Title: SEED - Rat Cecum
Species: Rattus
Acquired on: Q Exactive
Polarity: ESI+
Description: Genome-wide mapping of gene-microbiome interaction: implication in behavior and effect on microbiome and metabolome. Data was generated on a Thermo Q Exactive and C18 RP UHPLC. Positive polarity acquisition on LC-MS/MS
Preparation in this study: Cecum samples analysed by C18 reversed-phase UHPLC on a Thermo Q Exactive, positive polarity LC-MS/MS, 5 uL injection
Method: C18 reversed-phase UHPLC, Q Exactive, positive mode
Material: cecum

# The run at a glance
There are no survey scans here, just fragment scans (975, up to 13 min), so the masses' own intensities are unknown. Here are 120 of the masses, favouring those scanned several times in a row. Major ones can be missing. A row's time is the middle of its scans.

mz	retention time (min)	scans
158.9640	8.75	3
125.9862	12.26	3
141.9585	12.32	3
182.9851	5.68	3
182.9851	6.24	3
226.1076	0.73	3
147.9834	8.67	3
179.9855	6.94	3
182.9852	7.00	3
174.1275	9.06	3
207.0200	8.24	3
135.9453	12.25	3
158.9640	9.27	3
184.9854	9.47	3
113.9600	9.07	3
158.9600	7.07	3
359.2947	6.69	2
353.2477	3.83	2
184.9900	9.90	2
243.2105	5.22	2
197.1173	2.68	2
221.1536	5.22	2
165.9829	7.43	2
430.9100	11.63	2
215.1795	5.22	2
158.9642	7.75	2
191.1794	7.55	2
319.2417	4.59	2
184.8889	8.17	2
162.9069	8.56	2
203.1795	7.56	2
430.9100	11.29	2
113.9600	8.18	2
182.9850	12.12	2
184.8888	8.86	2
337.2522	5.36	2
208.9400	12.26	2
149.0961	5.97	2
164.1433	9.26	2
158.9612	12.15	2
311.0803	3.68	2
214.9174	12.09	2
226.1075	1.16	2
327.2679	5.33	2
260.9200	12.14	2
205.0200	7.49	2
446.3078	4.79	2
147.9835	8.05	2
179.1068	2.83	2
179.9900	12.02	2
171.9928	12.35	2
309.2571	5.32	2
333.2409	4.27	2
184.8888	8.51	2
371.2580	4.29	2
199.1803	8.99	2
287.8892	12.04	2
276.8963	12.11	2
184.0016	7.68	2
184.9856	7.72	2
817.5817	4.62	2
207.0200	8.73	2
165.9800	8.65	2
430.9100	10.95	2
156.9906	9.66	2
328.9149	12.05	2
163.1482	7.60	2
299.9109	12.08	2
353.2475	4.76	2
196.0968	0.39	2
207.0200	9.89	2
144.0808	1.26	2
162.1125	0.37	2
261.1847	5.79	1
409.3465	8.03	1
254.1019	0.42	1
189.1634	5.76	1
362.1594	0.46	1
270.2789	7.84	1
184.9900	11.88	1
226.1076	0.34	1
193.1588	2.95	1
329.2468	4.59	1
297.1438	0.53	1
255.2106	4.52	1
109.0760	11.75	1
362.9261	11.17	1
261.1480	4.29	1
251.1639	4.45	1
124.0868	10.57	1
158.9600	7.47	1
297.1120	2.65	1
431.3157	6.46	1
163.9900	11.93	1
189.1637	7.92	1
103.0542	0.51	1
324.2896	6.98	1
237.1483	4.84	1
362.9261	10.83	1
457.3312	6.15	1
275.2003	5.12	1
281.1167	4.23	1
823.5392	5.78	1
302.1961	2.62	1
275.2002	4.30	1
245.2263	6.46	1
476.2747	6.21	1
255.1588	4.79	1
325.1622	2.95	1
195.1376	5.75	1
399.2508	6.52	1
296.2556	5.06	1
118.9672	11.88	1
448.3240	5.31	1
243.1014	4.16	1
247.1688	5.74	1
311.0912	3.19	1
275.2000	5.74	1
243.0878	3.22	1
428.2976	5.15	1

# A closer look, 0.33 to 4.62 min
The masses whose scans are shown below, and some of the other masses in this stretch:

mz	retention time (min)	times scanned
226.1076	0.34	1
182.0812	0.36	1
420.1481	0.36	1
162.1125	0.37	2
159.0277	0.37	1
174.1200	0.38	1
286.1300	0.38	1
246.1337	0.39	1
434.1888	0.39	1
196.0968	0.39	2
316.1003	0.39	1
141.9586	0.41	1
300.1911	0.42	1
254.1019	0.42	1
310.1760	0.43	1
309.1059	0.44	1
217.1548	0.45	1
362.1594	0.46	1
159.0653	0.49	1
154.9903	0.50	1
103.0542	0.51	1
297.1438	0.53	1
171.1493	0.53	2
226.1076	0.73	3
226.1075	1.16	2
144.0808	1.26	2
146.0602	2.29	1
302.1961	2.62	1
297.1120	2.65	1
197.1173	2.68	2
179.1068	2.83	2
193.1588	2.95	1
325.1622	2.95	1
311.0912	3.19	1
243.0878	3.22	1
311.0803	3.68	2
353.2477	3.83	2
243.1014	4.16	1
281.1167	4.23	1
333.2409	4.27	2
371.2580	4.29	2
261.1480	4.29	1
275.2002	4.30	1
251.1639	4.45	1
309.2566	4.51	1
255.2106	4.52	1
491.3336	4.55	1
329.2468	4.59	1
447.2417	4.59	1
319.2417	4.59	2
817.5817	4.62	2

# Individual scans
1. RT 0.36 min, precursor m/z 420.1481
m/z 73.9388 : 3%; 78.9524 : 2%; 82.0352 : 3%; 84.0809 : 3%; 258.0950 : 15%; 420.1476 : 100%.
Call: Ion formula probably C15H27NNaO11+. This scan alone may not settle the call. Estimated probability 0.79.
Assigned peaks: 420.1476 = C15H27NNaO11+ precursor | 258.0950 = C9H17NNaO6+ loss of C6H10O5 | 84.0809 = C5H10N+
Ranked candidates for C15H27NO11 [M+Na]+: COC1OC(CO)C(O)C(OC2OC(CO)C(O)C(O)C2O)C1NC(C)=O, p=0.12 | beta-Galp-(1->4)-GlcpNAc-OMe, COC1OC(CO)C(OC2OC(CO)C(O)C(O)C2O)C(O)C1NC(C)=O, p=0.08 | COCC1OC(O)C(NC(C)=O)C(OC2OC(CO)C(O)C(O)C2O)C1O, p=0.05 | C=C(N)COCC1OC(OC2(CO)OC(CO)C(O)C2O)C(O)C(O)C1O, p=0.04 | something else, p=0.71

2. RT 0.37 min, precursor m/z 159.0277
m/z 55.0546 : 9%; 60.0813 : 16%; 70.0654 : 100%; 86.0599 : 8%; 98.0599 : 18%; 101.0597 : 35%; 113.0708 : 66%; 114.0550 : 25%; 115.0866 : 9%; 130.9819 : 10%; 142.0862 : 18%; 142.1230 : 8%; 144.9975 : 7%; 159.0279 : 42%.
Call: Ion formula probably C5H4N4NaO+. Possibly formed in the source. Some main peaks are unassigned, so the spectrum may be mixed.

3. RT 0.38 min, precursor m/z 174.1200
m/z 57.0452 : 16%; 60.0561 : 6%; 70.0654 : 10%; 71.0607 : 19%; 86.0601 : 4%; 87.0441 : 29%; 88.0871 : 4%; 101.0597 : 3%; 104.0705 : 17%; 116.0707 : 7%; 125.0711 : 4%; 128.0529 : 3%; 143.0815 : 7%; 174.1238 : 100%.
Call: No confident formula. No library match.

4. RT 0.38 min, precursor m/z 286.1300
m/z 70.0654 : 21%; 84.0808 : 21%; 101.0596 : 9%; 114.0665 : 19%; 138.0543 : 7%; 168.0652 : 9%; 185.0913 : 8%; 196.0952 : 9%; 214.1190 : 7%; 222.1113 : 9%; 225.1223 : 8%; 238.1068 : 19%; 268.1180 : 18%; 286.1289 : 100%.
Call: Low-mass fragments fit 168.0652 C8H10NO3+, 114.0665 C4H8N3O+, 101.0596 C5H9O2+, 84.0808 C5H10N+, 70.0654 C4H8N+. Commonly read as 84.0808 (lysine or pipecolate immonium), 70.0654 (proline immonium), though other structures fit. No confident formula. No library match.

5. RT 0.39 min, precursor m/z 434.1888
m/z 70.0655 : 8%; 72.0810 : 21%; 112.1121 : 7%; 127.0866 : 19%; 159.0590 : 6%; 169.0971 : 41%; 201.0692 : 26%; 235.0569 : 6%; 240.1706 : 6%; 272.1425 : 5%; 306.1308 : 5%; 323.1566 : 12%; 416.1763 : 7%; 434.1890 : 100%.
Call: Likely formula C17H31N5O4S2 ([M+H]+, ion C17H32N5O4S2+). Estimated probability 0.87. Likely class: Carboxylic acids and derivatives.
Assigned peaks: 434.1890 = C17H32N5O4S2+ precursor | 323.1566 = C12H27N4O2S2+ loss of C5H5NO2 | 306.1308 = C12H24N3O2S2+ loss of C5H8N2O2 | 272.1425 = C12H22N3O2S+ loss of C5H10N2O2S | 240.1706 = C12H22N3O2+ loss of C5H10N2O2S2 | 169.0971 = C8H13N2O2+ | 159.0590 = C6H11N2OS+ | 127.0866 = C6H11N2O+ | 112.1121 = C7H14N+ | 72.0810 = C4H10N+ | 70.0655 = C4H8N+

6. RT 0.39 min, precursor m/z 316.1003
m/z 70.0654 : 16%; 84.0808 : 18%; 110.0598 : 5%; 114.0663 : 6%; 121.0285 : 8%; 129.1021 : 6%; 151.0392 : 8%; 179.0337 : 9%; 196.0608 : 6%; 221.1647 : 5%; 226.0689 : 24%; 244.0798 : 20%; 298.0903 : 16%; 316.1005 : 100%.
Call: Tentatively N-Acetylmuramic Acid, CC(=O)NC1C(O)OC(CO)C(O)C1OC(C)C(=O)O or a related isomer (C11H19NO8, [M+Na]+). Estimated probability 0.69. Likely class: Organooxygen compounds.
Assigned peaks: 316.1005 = C11H19NNaO8+ precursor | 298.0903 = C11H17NNaO7+ loss of H2O | 244.0798 = C8H15NNaO6+ loss of C3H4O2 | 226.0689 = C8H13NNaO5+ loss of C3H6O3 | 196.0608 = C9H10NO4+ | 179.0337 = C9H7O4+ | 151.0392 = C8H7O3+ | 121.0285 = C7H5O2+ | 110.0598 = C6H8NO+ | 84.0808 = C5H10N+ | 70.0654 = C4H8N+
Ranked candidates for C11H19NO8 [M+Na]+: N-Acetylmuramic Acid, CC(=O)NC1C(O)OC(CO)C(O)C1OC(C)C(=O)O, p=0.49 | something else, p=0.51

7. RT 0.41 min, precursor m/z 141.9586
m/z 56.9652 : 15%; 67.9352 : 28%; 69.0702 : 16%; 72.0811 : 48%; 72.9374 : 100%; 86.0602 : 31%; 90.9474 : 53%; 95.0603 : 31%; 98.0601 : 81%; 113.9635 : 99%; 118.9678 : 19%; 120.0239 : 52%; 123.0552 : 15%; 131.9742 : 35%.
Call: Likely iron adduct ion: FeC3H4NO2+. This scan alone may not settle the call. Estimated probability 0.94.

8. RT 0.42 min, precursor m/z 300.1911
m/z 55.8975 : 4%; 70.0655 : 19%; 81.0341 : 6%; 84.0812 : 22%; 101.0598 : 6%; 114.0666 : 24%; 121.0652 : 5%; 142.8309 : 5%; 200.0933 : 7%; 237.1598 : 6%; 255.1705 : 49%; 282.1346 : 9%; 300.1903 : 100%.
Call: Mass differences fit CH3NO to 255.1705. Low-mass fragments fit 121.0652 C8H9O+, 114.0666 C4H8N3O+, 101.0598 C5H9O2+, 84.0812 C5H10N+, 81.0341 C5H5O+, 70.0655 C4H8N+. Commonly read as 84.0812 (lysine or pipecolate immonium), 70.0655 (proline immonium), though other structures fit. Candidate ion formulas, none certain: C14H26N3O4+, score 0.26. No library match.

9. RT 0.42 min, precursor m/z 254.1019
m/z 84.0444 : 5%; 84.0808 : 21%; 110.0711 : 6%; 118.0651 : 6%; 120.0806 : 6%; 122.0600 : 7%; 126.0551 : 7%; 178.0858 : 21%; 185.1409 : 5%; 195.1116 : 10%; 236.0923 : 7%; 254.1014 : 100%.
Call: Ion formula probably C12H16NO5+. Estimated probability 0.50.
Assigned peaks: 254.1014 = C12H16NO5+ precursor | 236.0923 = C12H14NO4+ loss of H2O | 178.0858 = C10H12NO2+ loss of C2H4O3 | 126.0551 = C6H8NO2+ loss of C6H8O3 | 122.0600 = C7H8NO+ loss of C5H8O4 | 120.0806 = C8H10N+ loss of C4H6O5 | 118.0651 = C8H8N+ loss of C4H8O5 | 84.0808 = C5H10N+ loss of C7H6O5 | 84.0444 = C4H6NO+ loss of C8H10O4
Ranked candidates for C12H15NO5 [M+H]+: CN1CCCC1C(=O)c1oc(CO)cc(=O)c1O, p=0.22 | O=Cc1ccc2n1CC1(CC2)OC(O)C(CO)O1, p=0.04 | something else, p=0.74

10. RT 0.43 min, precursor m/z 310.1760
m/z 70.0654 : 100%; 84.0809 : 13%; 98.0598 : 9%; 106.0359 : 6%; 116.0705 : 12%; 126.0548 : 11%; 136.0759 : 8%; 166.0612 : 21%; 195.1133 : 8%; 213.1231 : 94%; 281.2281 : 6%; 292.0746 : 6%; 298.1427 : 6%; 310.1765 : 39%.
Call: Likely Pro-Pro-Pro, O=C(O)C1CCCN1C(=O)C1CCCN1C(=O)C1CCCN1 or a close isomer (C15H23N3O4, [M+H]+). Estimated probability 0.76.
Assigned peaks: 310.1765 = C15H24N3O4+ precursor | 213.1231 = C10H17N2O3+ loss of C5H7NO | 195.1133 = C10H15N2O2+ loss of C5H9NO2 | 166.0612 = C7H8N3O2+ loss of C8H16O2 | 136.0759 = C8H10NO+ loss of C7H14N2O3 | 126.0548 = C6H8NO2+ loss of C9H16N2O2 | 116.0705 = C5H10NO2+ loss of C10H14N2O2 | 98.0598 = C5H8NO+ | 84.0809 = C5H10N+ | 70.0654 = C4H8N+

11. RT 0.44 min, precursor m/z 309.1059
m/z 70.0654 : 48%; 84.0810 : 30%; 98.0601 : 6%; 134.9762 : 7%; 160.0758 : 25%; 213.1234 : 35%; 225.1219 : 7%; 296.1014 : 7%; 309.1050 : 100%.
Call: Ion formula probably C12H18N2NaO6+. Another ion of the same compound would help confirm this. Estimated probability 0.71.
Assigned peaks: 309.1050 = C12H18N2NaO6+ precursor | 225.1219 = C9H18N2NaO3+ loss of C3O3 | 213.1234 = C10H17N2O3+ loss of C2HNaO3 | 160.0758 = C10H10NO+ | 98.0601 = C5H8NO+ | 84.0810 = C5H10N+ | 70.0654 = C4H8N+

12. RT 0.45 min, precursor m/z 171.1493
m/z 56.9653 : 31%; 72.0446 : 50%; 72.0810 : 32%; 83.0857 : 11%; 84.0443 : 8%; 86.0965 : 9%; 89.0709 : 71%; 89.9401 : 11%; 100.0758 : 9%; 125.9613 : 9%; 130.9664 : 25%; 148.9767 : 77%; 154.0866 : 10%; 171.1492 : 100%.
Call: Ion formula probably C9H19N2O+. Estimated probability 0.86.
Assigned peaks: 171.1492 = C9H19N2O+ precursor | 100.0758 = C5H10NO+ loss of C4H9N | 89.0709 = C3H9N2O+ loss of C6H10 | 86.0965 = C5H12N+ loss of C4H7NO | 84.0443 = C4H6NO+ loss of C5H13N | 83.0857 = C6H11+ loss of C3H8N2O | 72.0810 = C4H10N+ loss of C5H9NO | 72.0446 = C3H6NO+ loss of C6H13N

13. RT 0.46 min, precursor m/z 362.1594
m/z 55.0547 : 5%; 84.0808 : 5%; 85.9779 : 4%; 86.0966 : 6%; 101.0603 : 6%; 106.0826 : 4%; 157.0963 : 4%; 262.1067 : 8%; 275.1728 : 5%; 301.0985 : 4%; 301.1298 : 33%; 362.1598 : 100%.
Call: Candidate ion formulas, none certain: C19H24NO6+, score 0.80. Under C19H24NO6+: fragments: 262.1067 C14H16NO4+, 101.0603 C5H9O2+, 55.0547 C4H7+. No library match.

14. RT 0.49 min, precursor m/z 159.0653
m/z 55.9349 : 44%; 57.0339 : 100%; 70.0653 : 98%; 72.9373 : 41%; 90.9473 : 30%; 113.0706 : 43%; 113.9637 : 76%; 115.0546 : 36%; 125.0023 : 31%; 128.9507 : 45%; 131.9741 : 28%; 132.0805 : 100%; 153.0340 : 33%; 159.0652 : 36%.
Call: Reads as inorganic or metal-containing ion. This scan alone may not settle the call. Estimated probability 0.78.

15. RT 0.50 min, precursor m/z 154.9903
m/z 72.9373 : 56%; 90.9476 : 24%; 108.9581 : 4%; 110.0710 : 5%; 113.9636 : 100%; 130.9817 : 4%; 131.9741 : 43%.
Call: Reads as inorganic or metal-containing ion. Estimated probability 0.80.

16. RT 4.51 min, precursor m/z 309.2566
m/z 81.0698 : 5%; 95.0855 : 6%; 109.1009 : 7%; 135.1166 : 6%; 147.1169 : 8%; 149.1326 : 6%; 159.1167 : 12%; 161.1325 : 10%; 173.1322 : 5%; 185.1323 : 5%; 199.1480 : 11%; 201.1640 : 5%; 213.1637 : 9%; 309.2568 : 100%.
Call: Ion formula probably C23H33+. Another ion of the same compound would help confirm this. Estimated probability 0.81.
Assigned peaks: 309.2568 = C23H33+ precursor | 213.1637 = C16H21+ loss of C7H12 | 201.1640 = C15H21+ loss of C8H12 | 199.1480 = C15H19+ loss of C8H14 | 185.1323 = C14H17+ loss of C9H16 | 173.1322 = C13H17+ loss of C10H16 | 161.1325 = C12H17+ loss of C11H16 | 159.1167 = C12H15+ loss of C11H18 | 149.1326 = C11H17+ loss of C12H16 | 147.1169 = C11H15+ loss of C12H18 | 135.1166 = C10H15+ loss of C13H18 | 109.1009 = C8H13+ | 95.0855 = C7H11+ | 81.0698 = C6H9+

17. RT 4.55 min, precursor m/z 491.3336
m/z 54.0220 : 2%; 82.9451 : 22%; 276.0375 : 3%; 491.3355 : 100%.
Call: Ion formula probably C27H48NaO6+. Another ion of the same compound would help confirm this.

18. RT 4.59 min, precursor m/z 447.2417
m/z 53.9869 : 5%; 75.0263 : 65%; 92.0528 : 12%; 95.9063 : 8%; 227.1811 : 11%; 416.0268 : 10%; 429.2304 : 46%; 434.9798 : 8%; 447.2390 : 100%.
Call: Mass differences fit H2O to 429.2304. Candidate ion formulas, none certain: C23H35N4O3S+, score 0.09. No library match.

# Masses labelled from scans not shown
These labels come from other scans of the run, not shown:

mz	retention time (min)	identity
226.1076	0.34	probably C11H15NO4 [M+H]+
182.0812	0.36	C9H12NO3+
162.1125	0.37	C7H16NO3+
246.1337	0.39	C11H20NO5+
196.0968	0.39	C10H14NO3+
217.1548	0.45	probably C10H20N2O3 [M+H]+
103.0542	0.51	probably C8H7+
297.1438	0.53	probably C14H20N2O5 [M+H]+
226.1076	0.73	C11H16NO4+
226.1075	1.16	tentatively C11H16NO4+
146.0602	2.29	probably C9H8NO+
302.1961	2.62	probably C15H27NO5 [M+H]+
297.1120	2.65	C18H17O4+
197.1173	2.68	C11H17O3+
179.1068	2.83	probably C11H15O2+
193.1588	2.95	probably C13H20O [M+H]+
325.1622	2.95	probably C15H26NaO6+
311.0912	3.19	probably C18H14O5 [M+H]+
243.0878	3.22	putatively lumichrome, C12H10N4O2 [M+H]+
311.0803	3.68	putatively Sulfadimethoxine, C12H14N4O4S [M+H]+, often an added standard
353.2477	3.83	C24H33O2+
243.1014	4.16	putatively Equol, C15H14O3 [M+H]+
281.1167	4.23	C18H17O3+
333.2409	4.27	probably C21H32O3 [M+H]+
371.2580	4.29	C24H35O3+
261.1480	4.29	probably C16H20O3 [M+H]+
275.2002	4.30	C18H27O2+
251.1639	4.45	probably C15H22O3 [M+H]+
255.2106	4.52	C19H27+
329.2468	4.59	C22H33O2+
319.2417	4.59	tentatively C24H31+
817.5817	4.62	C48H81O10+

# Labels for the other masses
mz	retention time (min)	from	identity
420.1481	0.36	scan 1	tentatively C15H27NNaO11+
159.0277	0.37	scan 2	tentatively C5H4N4NaO+ (the spectrum may be mixed)
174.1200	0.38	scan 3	unassigned
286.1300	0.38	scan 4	unassigned
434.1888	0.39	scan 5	probably C17H31N5O4S2 [M+H]+
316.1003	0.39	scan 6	tentatively N-Acetylmuramic Acid or an isomer, C11H19NO8 [M+Na]+
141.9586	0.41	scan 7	probably an iron adduct ion
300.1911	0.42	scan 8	unassigned
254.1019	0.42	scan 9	tentatively C12H16NO5+
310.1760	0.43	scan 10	likely Pro-Pro-Pro or an isomer, C15H23N3O4 [M+H]+
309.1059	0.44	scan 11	tentatively C12H18N2NaO6+
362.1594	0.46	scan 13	unassigned
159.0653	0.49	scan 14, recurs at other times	probably an inorganic or metal-containing ion (perhaps background, or a peak's tail)
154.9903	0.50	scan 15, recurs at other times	probably an inorganic or metal-containing ion (perhaps background, or a peak's tail)
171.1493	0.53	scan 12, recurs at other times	tentatively C9H19N2O+ (perhaps background, or a peak's tail)
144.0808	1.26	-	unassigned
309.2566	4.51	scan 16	tentatively C23H33+
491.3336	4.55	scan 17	tentatively C27H48NaO6+
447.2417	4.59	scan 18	unassigned